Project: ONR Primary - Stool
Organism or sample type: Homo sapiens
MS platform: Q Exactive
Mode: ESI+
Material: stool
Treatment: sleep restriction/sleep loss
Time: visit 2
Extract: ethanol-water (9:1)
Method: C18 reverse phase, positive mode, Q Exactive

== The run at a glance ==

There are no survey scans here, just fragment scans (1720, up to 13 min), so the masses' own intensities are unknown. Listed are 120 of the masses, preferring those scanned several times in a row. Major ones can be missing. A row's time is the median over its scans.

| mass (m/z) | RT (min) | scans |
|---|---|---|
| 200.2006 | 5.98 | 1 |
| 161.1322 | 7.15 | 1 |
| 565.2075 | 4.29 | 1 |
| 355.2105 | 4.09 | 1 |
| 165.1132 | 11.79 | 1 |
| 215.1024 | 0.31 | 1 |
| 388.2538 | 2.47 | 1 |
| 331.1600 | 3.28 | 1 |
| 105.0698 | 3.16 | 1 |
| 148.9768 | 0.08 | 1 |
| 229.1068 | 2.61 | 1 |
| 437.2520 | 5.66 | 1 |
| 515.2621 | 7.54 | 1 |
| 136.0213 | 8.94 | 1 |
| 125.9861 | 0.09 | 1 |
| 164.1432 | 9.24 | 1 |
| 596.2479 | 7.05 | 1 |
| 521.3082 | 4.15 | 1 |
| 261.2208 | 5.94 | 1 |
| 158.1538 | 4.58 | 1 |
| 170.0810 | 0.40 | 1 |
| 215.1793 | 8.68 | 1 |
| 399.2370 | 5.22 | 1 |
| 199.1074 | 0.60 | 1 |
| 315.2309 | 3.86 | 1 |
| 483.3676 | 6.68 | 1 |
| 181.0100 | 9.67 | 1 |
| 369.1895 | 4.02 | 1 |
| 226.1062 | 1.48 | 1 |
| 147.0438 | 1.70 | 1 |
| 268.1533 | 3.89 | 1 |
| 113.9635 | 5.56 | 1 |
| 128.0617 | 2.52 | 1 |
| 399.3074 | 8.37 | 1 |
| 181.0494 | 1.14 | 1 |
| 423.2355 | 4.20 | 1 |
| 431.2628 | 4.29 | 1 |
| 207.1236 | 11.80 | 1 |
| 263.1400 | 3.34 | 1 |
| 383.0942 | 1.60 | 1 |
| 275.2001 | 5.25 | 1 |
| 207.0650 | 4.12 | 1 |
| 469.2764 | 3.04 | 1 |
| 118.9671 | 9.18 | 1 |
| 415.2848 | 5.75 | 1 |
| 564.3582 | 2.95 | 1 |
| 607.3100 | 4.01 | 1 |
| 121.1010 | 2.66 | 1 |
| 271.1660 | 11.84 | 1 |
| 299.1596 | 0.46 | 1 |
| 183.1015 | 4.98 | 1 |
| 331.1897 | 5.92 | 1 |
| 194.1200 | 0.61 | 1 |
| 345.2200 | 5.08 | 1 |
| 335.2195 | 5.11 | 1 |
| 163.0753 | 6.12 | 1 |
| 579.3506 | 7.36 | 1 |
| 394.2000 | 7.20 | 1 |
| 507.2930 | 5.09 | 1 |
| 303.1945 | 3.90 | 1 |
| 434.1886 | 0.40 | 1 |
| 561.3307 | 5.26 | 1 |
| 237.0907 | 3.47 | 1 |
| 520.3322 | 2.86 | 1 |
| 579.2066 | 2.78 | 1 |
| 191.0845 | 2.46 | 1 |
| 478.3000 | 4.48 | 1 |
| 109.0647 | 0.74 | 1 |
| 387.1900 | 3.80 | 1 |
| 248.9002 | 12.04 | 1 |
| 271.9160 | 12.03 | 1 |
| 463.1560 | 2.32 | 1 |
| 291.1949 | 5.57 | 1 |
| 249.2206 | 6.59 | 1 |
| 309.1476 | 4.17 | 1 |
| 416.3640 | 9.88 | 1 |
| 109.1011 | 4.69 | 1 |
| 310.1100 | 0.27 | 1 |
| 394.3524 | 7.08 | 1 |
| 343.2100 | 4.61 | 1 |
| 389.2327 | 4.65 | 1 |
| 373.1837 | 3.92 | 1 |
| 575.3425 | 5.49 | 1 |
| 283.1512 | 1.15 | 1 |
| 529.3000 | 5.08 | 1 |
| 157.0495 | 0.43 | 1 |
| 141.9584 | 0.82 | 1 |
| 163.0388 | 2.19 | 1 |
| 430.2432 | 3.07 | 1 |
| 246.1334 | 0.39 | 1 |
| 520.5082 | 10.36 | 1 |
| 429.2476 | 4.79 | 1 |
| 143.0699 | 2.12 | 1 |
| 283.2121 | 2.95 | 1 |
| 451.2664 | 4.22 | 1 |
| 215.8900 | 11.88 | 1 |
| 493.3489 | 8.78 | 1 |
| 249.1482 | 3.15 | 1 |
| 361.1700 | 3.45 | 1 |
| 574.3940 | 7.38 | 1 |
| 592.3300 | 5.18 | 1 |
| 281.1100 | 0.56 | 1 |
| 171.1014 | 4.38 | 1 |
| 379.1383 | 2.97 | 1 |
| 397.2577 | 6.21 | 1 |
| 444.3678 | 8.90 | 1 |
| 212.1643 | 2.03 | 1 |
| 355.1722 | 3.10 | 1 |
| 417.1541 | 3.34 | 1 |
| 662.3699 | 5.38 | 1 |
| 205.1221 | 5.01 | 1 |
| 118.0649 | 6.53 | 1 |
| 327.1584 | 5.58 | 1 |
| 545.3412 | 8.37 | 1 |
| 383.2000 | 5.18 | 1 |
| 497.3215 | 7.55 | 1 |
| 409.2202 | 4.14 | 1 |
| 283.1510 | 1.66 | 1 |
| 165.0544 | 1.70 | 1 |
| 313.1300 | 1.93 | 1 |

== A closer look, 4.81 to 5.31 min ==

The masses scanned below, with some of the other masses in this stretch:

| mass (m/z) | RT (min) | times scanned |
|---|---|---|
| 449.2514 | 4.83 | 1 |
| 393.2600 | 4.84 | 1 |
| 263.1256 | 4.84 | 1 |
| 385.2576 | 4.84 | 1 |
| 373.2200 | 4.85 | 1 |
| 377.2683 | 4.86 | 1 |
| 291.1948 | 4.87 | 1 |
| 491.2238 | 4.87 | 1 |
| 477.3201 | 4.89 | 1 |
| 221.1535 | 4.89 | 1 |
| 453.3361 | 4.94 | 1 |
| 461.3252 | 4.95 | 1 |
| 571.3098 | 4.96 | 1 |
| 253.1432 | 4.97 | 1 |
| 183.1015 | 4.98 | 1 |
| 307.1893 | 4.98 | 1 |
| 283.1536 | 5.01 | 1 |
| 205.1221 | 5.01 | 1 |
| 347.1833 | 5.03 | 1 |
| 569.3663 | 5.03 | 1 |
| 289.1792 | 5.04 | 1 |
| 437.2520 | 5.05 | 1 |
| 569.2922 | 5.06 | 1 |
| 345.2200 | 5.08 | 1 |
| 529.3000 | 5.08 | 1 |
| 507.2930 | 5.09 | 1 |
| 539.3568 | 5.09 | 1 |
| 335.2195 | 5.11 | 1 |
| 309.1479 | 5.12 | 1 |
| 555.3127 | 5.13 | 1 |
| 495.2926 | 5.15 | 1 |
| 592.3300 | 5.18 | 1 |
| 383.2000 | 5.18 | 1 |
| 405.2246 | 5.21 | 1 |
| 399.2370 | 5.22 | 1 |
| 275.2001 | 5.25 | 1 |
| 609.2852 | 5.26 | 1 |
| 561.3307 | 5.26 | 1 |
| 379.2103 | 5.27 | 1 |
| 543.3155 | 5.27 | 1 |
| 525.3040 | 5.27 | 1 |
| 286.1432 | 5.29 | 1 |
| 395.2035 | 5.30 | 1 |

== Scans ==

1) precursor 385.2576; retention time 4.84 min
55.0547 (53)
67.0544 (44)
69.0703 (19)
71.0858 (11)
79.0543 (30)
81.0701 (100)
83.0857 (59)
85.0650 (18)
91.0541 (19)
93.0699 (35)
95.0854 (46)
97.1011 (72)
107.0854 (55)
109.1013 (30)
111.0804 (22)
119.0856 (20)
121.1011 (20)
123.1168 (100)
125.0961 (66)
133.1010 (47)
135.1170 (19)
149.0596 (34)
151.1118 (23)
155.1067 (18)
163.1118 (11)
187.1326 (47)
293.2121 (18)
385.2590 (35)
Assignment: Best ion formula, uncertain: C21H37O6+. Confidence 0.81.
Peak assignments: 55.0547 = C4H7+; 67.0544 = C5H7+; 69.0703 = C5H9+; 71.0858 = C5H11+; 79.0543 = C6H7+; 81.0701 = C6H9+; 83.0857 = C6H11+; 85.0650 = C5H9O+; 91.0541 = C7H7+; 93.0699 = C7H9+; 95.0854 = C7H11+; 97.1011 = C7H13+; 107.0854 = C8H11+; 109.1013 = C8H13+; 111.0804 = C7H11O+; 119.0856 = C9H11+; 121.1011 = C9H13+; 123.1168 = C9H15+; 125.0961 = C8H13O+; 133.1010 = C10H13+; 135.1170 = C10H15+; 149.0596 = C9H9O2+; 151.1118 = C10H15O+; 155.1067 = C9H15O2+; 163.1118 = C11H15O+; 187.1326 = C10H19O3+; 293.2121 = C18H29O3+; 385.2590 = C21H37O6+ (precursor)

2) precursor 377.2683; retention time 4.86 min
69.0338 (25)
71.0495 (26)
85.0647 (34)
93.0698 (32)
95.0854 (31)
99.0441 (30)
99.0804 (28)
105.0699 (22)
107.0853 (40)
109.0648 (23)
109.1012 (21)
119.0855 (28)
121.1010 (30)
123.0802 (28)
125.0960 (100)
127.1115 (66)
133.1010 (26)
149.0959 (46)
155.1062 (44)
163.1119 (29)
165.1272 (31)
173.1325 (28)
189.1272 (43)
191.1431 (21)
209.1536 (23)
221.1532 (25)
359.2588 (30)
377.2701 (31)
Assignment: Level 4: C23H37O4+.
Peak assignments: 69.0338 = C4H5O+; 71.0495 = C4H7O+; 85.0647 = C5H9O+; 93.0698 = C7H9+; 95.0854 = C7H11+; 99.0441 = C5H7O2+; 99.0804 = C6H11O+; 105.0699 = C8H9+; 107.0853 = C8H11+; 109.0648 = C7H9O+; 109.1012 = C8H13+; 119.0855 = C9H11+; 121.1010 = C9H13+; 123.0802 = C8H11O+; 125.0960 = C8H13O+; 127.1115 = C8H15O+; 133.1010 = C10H13+; 149.0959 = C10H13O+; 155.1062 = C9H15O2+; 163.1119 = C11H15O+; 165.1272 = C11H17O+; 173.1325 = C13H17+; 189.1272 = C13H17O+; 191.1431 = C13H19O+; 209.1536 = C13H21O2+; 221.1532 = C14H21O2+; 359.2588 = C23H35O3+; 377.2701 = C23H37O4+ (precursor)

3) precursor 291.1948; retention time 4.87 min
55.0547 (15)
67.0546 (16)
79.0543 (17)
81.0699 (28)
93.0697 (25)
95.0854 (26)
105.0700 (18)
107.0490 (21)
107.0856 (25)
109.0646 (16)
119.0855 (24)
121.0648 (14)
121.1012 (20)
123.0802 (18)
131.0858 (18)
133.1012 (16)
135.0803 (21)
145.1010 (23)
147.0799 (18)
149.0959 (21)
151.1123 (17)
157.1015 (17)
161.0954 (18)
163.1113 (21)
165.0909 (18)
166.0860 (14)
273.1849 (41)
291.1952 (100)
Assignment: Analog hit: FA 18:4;O | [M+H-H2O]+ | delta +15.9949 | +O. That gives C18H27O3+. Suggests an extra oxygen (hydroxylated or oxidized form). The scaffold is a hypothesis.
Peak assignments: 55.0547 = C4H7+; 67.0546 = C5H7+; 79.0543 = C6H7+; 81.0699 = C6H9+; 93.0697 = C7H9+; 95.0854 = C7H11+; 105.0700 = C8H9+; 107.0490 = C7H7O+; 107.0856 = C8H11+; 109.0646 = C7H9O+; 119.0855 = C9H11+; 121.0648 = C8H9O+; 121.1012 = C9H13+; 123.0802 = C8H11O+; 131.0858 = C10H11+; 133.1012 = C10H13+; 135.0803 = C9H11O+; 145.1010 = C11H13+; 147.0799 = C10H11O+; 149.0959 = C10H13O+; 151.1123 = C10H15O+; 157.1015 = C12H13+; 161.0954 = C11H13O+; 163.1113 = C11H15O+; 165.0909 = C10H13O2+; 273.1849 = C18H25O2+; 291.1952 = C18H27O3+ (precursor)

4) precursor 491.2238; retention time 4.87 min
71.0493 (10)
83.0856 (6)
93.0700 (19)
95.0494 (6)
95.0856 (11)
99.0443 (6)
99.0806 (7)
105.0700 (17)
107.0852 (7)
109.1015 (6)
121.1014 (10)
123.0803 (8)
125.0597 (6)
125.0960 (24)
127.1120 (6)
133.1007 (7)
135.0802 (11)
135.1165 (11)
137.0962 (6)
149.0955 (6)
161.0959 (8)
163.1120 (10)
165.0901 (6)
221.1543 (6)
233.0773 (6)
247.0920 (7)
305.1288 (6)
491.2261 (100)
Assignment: Ranked ion formulas (unconfirmed): C21H35N2O11+, score 0.22. By mass alone: 163.1120 C11H15O+, 137.0962 C9H13O+, 135.1165 C10H15+, 135.0802 C9H11O+, 133.1007 C10H13+, 127.1120 C8H15O+, 125.0960 C8H13O+, 125.0597 C7H9O2+, 123.0803 C8H11O+, 121.1014 C9H13+, 109.1015 C8H13+, 107.0852 C8H11+, 105.0700 C8H9+, 99.0806 C6H11O+, 99.0443 C5H7O2+, 95.0856 C7H11+, 95.0494 C6H7O+, 93.0700 C7H9+, 83.0856 C6H11+, 71.0493 C4H7O+.

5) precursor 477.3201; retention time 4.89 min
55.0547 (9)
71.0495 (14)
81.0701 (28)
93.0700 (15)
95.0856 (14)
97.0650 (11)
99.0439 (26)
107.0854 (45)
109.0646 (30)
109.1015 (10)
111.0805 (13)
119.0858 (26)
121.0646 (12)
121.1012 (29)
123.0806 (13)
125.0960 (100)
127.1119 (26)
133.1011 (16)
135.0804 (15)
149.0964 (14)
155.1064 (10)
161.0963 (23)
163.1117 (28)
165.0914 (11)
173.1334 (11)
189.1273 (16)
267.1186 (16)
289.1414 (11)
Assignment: Composition C28H45O6+; not identified further. Confidence 0.95.
Peak assignments: 55.0547 = C4H7+; 71.0495 = C4H7O+; 81.0701 = C6H9+; 93.0700 = C7H9+; 95.0856 = C7H11+; 97.0650 = C6H9O+; 99.0439 = C5H7O2+; 107.0854 = C8H11+; 109.0646 = C7H9O+; 109.1015 = C8H13+; 111.0805 = C7H11O+; 119.0858 = C9H11+; 121.0646 = C8H9O+; 121.1012 = C9H13+; 123.0806 = C8H11O+; 125.0960 = C8H13O+; 127.1119 = C8H15O+; 133.1011 = C10H13+; 135.0804 = C9H11O+; 149.0964 = C10H13O+; 155.1064 = C9H15O2+; 161.0963 = C11H13O+; 163.1117 = C11H15O+; 165.0914 = C10H13O2+; 173.1334 = C13H17+; 189.1273 = C13H17O+

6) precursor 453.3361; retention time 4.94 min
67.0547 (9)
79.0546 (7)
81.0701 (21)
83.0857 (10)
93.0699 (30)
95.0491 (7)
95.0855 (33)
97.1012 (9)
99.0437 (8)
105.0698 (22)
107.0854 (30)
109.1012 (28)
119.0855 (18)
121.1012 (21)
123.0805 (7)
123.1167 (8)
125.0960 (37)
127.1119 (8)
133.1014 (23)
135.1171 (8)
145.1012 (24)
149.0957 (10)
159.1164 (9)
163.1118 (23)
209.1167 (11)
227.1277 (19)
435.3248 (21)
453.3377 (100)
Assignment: Composition C30H45O3+; not identified further. Confidence 0.99.
Peak assignments: 67.0547 = C5H7+; 79.0546 = C6H7+; 81.0701 = C6H9+; 83.0857 = C6H11+; 93.0699 = C7H9+; 95.0491 = C6H7O+; 95.0855 = C7H11+; 97.1012 = C7H13+; 99.0437 = C5H7O2+; 105.0698 = C8H9+; 107.0854 = C8H11+; 109.1012 = C8H13+; 119.0855 = C9H11+; 121.1012 = C9H13+; 123.0805 = C8H11O+; 123.1167 = C9H15+; 125.0960 = C8H13O+; 127.1119 = C8H15O+; 133.1014 = C10H13+; 135.1171 = C10H15+; 145.1012 = C11H13+; 149.0957 = C10H13O+; 159.1164 = C12H15+; 163.1118 = C11H15O+; 209.1167 = C12H17O3+; 435.3248 = C30H43O2+; 453.3377 = C30H45O3+ (precursor)

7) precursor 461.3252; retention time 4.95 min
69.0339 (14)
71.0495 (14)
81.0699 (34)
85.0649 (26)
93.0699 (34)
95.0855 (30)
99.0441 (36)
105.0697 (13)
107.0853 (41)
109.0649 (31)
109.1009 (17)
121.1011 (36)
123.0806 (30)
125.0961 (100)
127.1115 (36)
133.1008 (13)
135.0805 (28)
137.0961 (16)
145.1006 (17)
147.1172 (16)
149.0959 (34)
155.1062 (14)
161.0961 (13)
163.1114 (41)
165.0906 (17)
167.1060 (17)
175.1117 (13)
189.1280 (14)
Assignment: Composition C28H45O5+; not identified further. Confidence 0.93.
Peak assignments: 69.0339 = C4H5O+; 71.0495 = C4H7O+; 81.0699 = C6H9+; 85.0649 = C5H9O+; 93.0699 = C7H9+; 95.0855 = C7H11+; 99.0441 = C5H7O2+; 105.0697 = C8H9+; 107.0853 = C8H11+; 109.0649 = C7H9O+; 109.1009 = C8H13+; 121.1011 = C9H13+; 123.0806 = C8H11O+; 125.0961 = C8H13O+; 127.1115 = C8H15O+; 133.1008 = C10H13+; 135.0805 = C9H11O+; 137.0961 = C9H13O+; 145.1006 = C11H13+; 147.1172 = C11H15+; 149.0959 = C10H13O+; 155.1062 = C9H15O2+; 161.0961 = C11H13O+; 163.1114 = C11H15O+; 165.0906 = C10H13O2+; 167.1060 = C10H15O2+; 175.1117 = C12H15O+; 189.1280 = C13H17O+

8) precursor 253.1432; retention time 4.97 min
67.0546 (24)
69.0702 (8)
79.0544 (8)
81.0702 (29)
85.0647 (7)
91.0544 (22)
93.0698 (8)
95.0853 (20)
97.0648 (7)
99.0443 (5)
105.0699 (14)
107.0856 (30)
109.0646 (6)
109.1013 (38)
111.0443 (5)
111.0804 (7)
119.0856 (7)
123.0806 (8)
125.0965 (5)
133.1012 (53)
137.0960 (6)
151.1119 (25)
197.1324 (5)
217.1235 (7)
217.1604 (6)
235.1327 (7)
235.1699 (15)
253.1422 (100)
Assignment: Composition C14H21O4+; not identified further. Confidence 0.99.
Peak assignments: 67.0546 = C5H7+; 69.0702 = C5H9+; 79.0544 = C6H7+; 81.0702 = C6H9+; 85.0647 = C5H9O+; 91.0544 = C7H7+; 93.0698 = C7H9+; 95.0853 = C7H11+; 97.0648 = C6H9O+; 99.0443 = C5H7O2+; 105.0699 = C8H9+; 107.0856 = C8H11+; 109.0646 = C7H9O+; 109.1013 = C8H13+; 111.0443 = C6H7O2+; 111.0804 = C7H11O+; 119.0856 = C9H11+; 123.0806 = C8H11O+; 125.0965 = C8H13O+; 133.1012 = C10H13+; 137.0960 = C9H13O+; 151.1119 = C10H15O+; 235.1327 = C14H19O3+; 253.1422 = C14H21O4+ (precursor)

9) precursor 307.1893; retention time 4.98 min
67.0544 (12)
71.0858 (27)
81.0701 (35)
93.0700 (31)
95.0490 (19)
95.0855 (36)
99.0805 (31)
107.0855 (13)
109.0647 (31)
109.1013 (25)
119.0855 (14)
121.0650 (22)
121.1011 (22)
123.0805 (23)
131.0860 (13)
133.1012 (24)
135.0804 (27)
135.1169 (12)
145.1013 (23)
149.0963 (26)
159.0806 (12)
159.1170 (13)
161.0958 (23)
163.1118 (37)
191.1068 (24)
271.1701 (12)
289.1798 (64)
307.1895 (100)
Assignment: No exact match. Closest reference: FA 18:3;O2 ([M+H-H2O]+ 293.2111), shifted by +13.9793 (+O -H2). That gives C18H27O4+. Treat the relationship as a lead only.
Peak assignments: 67.0544 = C5H7+; 71.0858 = C5H11+; 81.0701 = C6H9+; 93.0700 = C7H9+; 95.0490 = C6H7O+; 95.0855 = C7H11+; 99.0805 = C6H11O+; 107.0855 = C8H11+; 109.0647 = C7H9O+; 109.1013 = C8H13+; 119.0855 = C9H11+; 121.0650 = C8H9O+; 121.1011 = C9H13+; 123.0805 = C8H11O+; 131.0860 = C10H11+; 133.1012 = C10H13+; 135.0804 = C9H11O+; 135.1169 = C10H15+; 145.1013 = C11H13+; 149.0963 = C10H13O+; 159.0806 = C11H11O+; 159.1170 = C12H15+; 161.0958 = C11H13O+; 163.1118 = C11H15O+; 191.1068 = C12H15O2+; 289.1798 = C18H25O3+; 307.1895 = C18H27O4+ (precursor)

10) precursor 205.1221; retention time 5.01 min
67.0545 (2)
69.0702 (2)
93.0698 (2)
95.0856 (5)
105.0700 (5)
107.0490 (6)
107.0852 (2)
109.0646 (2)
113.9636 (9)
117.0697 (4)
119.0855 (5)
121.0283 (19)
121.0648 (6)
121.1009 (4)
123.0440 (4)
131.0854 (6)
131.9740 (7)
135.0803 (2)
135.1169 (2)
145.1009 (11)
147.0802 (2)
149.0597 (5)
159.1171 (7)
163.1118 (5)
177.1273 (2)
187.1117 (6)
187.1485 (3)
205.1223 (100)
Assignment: Composition C13H17O2+; not identified further. Confidence 0.99.
Peak assignments: 67.0545 = C5H7+; 69.0702 = C5H9+; 93.0698 = C7H9+; 95.0856 = C7H11+; 105.0700 = C8H9+; 107.0490 = C7H7O+; 107.0852 = C8H11+; 109.0646 = C7H9O+; 117.0697 = C9H9+; 119.0855 = C9H11+; 121.0283 = C7H5O2+; 121.0648 = C8H9O+; 121.1009 = C9H13+; 123.0440 = C7H7O2+; 131.0854 = C10H11+; 135.0803 = C9H11O+; 135.1169 = C10H15+; 145.1009 = C11H13+; 147.0802 = C10H11O+; 149.0597 = C9H9O2+; 159.1171 = C12H15+; 163.1118 = C11H15O+; 177.1273 = C12H17O+; 187.1117 = C13H15O+; 205.1223 = C13H17O2+ (precursor)

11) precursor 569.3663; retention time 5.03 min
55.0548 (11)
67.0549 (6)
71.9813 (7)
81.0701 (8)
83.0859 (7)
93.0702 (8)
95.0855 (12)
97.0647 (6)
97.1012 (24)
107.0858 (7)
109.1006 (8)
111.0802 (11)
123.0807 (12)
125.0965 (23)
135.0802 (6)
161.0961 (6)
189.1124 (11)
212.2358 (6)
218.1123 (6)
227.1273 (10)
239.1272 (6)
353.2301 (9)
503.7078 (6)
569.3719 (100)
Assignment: Ranked ion formulas (unconfirmed): C31H53O9+, score 0.35; C29H54NaO9+, score 0.08. By mass alone: 135.0802 C9H11O+, 125.0965 C8H13O+, 123.0807 C8H11O+, 111.0802 C7H11O+, 109.1006 C8H13+, 107.0858 C8H11+, 97.1012 C7H13+, 97.0647 C6H9O+, 95.0855 C7H11+, 93.0702 C7H9+, 83.0859 C6H11+, 81.0701 C6H9+, 55.0548 C4H7+.

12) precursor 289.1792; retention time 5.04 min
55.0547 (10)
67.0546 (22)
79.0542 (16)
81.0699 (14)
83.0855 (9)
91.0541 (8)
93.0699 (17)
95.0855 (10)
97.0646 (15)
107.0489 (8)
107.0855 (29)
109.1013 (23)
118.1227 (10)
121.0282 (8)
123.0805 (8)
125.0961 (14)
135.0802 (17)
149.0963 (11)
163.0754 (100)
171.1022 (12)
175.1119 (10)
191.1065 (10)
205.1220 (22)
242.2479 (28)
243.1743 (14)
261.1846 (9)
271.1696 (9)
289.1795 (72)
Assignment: Composition C18H25O3+; not identified further. Confidence 1.00.
Peak assignments: 55.0547 = C4H7+; 67.0546 = C5H7+; 79.0542 = C6H7+; 81.0699 = C6H9+; 83.0855 = C6H11+; 91.0541 = C7H7+; 93.0699 = C7H9+; 95.0855 = C7H11+; 97.0646 = C6H9O+; 107.0489 = C7H7O+; 107.0855 = C8H11+; 109.1013 = C8H13+; 121.0282 = C7H5O2+; 123.0805 = C8H11O+; 125.0961 = C8H13O+; 135.0802 = C9H11O+; 149.0963 = C10H13O+; 163.0754 = C10H11O2+; 171.1022 = C9H15O3+; 175.1119 = C12H15O+; 191.1065 = C12H15O2+; 205.1220 = C13H17O2+; 243.1743 = C17H23O+; 261.1846 = C17H25O2+; 271.1696 = C18H23O2+; 289.1795 = C18H25O3+ (precursor)

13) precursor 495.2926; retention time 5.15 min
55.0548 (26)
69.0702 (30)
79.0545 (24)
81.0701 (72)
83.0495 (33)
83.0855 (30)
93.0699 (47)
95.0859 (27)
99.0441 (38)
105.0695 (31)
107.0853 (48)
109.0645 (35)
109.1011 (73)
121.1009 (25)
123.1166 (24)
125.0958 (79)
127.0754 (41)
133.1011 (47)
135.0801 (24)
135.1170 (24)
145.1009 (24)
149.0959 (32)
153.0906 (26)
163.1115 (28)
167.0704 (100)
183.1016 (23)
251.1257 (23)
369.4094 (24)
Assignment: Ranked ion formulas (unconfirmed): C27H43O8+, score 0.26. By mass alone: 167.0704 C9H11O3+, 163.1115 C11H15O+, 149.0959 C10H13O+, 145.1009 C11H13+, 135.1170 C10H15+, 135.0801 C9H11O+, 133.1011 C10H13+, 127.0754 C7H11O2+, 125.0958 C8H13O+, 123.1166 C9H15+, 121.1009 C9H13+, 109.1011 C8H13+, 109.0645 C7H9O+, 107.0853 C8H11+, 105.0695 C8H9+, 99.0441 C5H7O2+, 95.0859 C7H11+, 93.0699 C7H9+, 83.0855 C6H11+, 83.0495 C5H7O+, 81.0701 C6H9+, 79.0545 C6H7+, 69.0702 C5H9+, 55.0548 C4H7+.

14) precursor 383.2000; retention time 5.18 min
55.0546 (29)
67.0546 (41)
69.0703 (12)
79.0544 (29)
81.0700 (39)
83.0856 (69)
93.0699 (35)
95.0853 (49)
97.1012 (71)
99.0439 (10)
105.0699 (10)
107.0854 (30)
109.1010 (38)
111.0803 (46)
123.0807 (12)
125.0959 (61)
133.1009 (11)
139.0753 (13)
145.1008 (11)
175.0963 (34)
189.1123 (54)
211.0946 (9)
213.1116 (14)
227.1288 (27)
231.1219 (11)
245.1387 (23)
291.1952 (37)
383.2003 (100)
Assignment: Ranked ion formulas (unconfirmed): C19H31N2O4S+, score 0.17. By mass alone: 145.1008 C11H13+, 133.1009 C10H13+, 125.0959 C8H13O+, 123.0807 C8H11O+, 111.0803 C7H11O+, 109.1010 C8H13+, 107.0854 C8H11+, 105.0699 C8H9+, 99.0439 C5H7O2+, 97.1012 C7H13+, 95.0853 C7H11+, 93.0699 C7H9+, 83.0856 C6H11+, 81.0700 C6H9+, 79.0544 C6H7+, 69.0703 C5H9+, 67.0546 C5H7+, 55.0546 C4H7+.

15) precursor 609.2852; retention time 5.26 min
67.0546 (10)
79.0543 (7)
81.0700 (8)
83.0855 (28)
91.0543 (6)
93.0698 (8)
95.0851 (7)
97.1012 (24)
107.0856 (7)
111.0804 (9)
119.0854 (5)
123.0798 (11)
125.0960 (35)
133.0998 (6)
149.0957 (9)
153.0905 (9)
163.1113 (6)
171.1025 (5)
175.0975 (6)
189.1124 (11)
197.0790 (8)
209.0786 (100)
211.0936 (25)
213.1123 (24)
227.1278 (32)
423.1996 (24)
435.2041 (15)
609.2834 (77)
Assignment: By mass alone: 149.0957 C10H13O+, 125.0960 C8H13O+, 119.0854 C9H11+, 111.0804 C7H11O+, 107.0856 C8H11+, 97.1012 C7H13+, 95.0851 C7H11+, 93.0698 C7H9+, 91.0543 C7H7+, 83.0855 C6H11+, 81.0700 C6H9+, 79.0543 C6H7+, 67.0546 C5H7+.

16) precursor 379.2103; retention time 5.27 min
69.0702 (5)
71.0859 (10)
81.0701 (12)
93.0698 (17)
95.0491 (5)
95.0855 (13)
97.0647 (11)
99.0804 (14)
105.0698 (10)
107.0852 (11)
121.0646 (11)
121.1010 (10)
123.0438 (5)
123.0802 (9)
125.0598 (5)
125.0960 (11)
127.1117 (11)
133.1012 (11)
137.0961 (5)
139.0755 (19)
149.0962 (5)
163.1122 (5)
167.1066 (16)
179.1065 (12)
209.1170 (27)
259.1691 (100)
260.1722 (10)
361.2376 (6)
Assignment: Best ion formula, uncertain: C21H31O6+. A better scan would help confirm this. Confidence 0.73.
Peak assignments: 69.0702 = C5H9+; 71.0859 = C5H11+; 81.0701 = C6H9+; 93.0698 = C7H9+; 95.0491 = C6H7O+; 95.0855 = C7H11+; 97.0647 = C6H9O+; 99.0804 = C6H11O+; 105.0698 = C8H9+; 107.0852 = C8H11+; 121.0646 = C8H9O+; 121.1010 = C9H13+; 123.0438 = C7H7O2+; 123.0802 = C8H11O+; 125.0598 = C7H9O2+; 125.0960 = C8H13O+; 127.1117 = C8H15O+; 133.1012 = C10H13+; 137.0961 = C9H13O+; 139.0755 = C8H11O2+; 149.0962 = C10H13O+; 163.1122 = C11H15O+; 167.1066 = C10H15O2+; 179.1065 = C11H15O2+; 209.1170 = C12H17O3+; 259.1691 = C17H23O2+

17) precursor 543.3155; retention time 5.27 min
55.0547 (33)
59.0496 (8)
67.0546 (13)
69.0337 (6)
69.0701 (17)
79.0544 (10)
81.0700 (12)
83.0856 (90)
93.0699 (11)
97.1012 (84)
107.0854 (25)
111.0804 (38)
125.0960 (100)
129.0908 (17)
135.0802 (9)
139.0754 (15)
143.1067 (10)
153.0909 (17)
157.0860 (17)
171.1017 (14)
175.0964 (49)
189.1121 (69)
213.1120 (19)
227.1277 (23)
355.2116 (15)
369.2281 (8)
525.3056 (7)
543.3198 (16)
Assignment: Best ion formula, uncertain: C28H47O10+. A better scan would help confirm this. Confidence 0.86.
Peak assignments: 55.0547 = C4H7+; 59.0496 = C3H7O+; 67.0546 = C5H7+; 69.0337 = C4H5O+; 69.0701 = C5H9+; 79.0544 = C6H7+; 81.0700 = C6H9+; 83.0856 = C6H11+; 93.0699 = C7H9+; 97.1012 = C7H13+; 107.0854 = C8H11+; 111.0804 = C7H11O+; 125.0960 = C8H13O+; 129.0908 = C7H13O2+; 135.0802 = C9H11O+; 139.0754 = C8H11O2+; 143.1067 = C8H15O2+; 153.0909 = C9H13O2+; 157.0860 = C8H13O3+; 171.1017 = C9H15O3+; 175.0964 = C8H15O4+; 189.1121 = C9H17O4+; 213.1120 = C11H17O4+; 227.1277 = C12H19O4+; 355.2116 = C19H31O6+; 369.2281 = C20H33O6+; 525.3056 = C28H45O9+; 543.3198 = C28H47O10+ (precursor)

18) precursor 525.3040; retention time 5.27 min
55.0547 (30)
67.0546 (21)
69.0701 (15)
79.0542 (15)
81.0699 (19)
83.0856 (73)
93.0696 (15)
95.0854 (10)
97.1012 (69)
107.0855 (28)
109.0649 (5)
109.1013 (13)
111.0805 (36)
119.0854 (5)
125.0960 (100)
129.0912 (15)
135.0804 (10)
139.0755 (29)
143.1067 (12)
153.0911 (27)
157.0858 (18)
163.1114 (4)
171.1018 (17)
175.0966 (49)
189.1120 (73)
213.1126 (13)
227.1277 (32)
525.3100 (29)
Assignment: Ranked ion formulas (unconfirmed): C28H45O9+, score 0.50. By mass alone: 171.1018 C9H15O3+, 157.0858 C8H13O3+, 153.0911 C9H13O2+, 143.1067 C8H15O2+, 139.0755 C8H11O2+, 135.0804 C9H11O+, 129.0912 C7H13O2+, 125.0960 C8H13O+, 111.0805 C7H11O+, 109.1013 C8H13+, 109.0649 C7H9O+, 107.0855 C8H11+, 97.1012 C7H13+, 95.0854 C7H11+, 93.0696 C7H9+, 83.0856 C6H11+, 81.0699 C6H9+, 79.0542 C6H7+, 69.0701 C5H9+, 67.0546 C5H7+, 55.0547 C4H7+.

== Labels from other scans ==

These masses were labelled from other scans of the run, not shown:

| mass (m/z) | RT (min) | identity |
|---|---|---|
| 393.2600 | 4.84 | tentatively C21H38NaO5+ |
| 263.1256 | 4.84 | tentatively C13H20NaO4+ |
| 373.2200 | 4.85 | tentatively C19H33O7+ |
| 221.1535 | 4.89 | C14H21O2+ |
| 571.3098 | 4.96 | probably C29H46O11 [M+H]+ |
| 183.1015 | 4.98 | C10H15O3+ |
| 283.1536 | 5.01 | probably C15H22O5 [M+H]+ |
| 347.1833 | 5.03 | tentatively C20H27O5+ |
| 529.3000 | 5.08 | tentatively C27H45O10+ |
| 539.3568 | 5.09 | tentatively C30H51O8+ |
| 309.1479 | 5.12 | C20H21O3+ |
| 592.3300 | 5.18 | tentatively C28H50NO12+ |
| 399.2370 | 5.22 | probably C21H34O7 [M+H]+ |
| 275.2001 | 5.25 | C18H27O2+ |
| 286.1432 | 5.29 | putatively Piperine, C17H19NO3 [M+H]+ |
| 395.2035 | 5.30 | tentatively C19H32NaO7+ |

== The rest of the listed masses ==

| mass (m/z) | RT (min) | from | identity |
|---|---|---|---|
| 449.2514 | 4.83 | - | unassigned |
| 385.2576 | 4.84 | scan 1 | tentatively C21H37O6+ |
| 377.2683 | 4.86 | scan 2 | C23H37O4+ |
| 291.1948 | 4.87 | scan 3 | C18H27O3+ |
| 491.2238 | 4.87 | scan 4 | unassigned |
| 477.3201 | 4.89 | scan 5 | C28H45O6+ |
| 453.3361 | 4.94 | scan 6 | C30H45O3+ |
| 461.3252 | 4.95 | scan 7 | C28H45O5+ |
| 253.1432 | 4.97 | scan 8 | C14H21O4+ |
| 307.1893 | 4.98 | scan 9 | C18H27O4+ |
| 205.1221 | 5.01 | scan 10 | C13H17O2+ |
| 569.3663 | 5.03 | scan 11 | unassigned |
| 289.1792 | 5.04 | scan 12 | C18H25O3+ |
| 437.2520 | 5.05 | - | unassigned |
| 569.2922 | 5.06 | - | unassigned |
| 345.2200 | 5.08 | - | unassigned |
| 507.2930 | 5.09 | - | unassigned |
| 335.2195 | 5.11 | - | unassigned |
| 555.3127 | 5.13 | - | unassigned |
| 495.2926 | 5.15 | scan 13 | unassigned |
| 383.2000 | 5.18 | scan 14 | unassigned |
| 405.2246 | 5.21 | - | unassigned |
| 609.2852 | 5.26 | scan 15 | unassigned |
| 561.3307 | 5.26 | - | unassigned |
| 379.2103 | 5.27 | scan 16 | tentatively C21H31O6+ |
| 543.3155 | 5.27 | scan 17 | tentatively C28H47O10+ |
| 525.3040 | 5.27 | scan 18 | unassigned |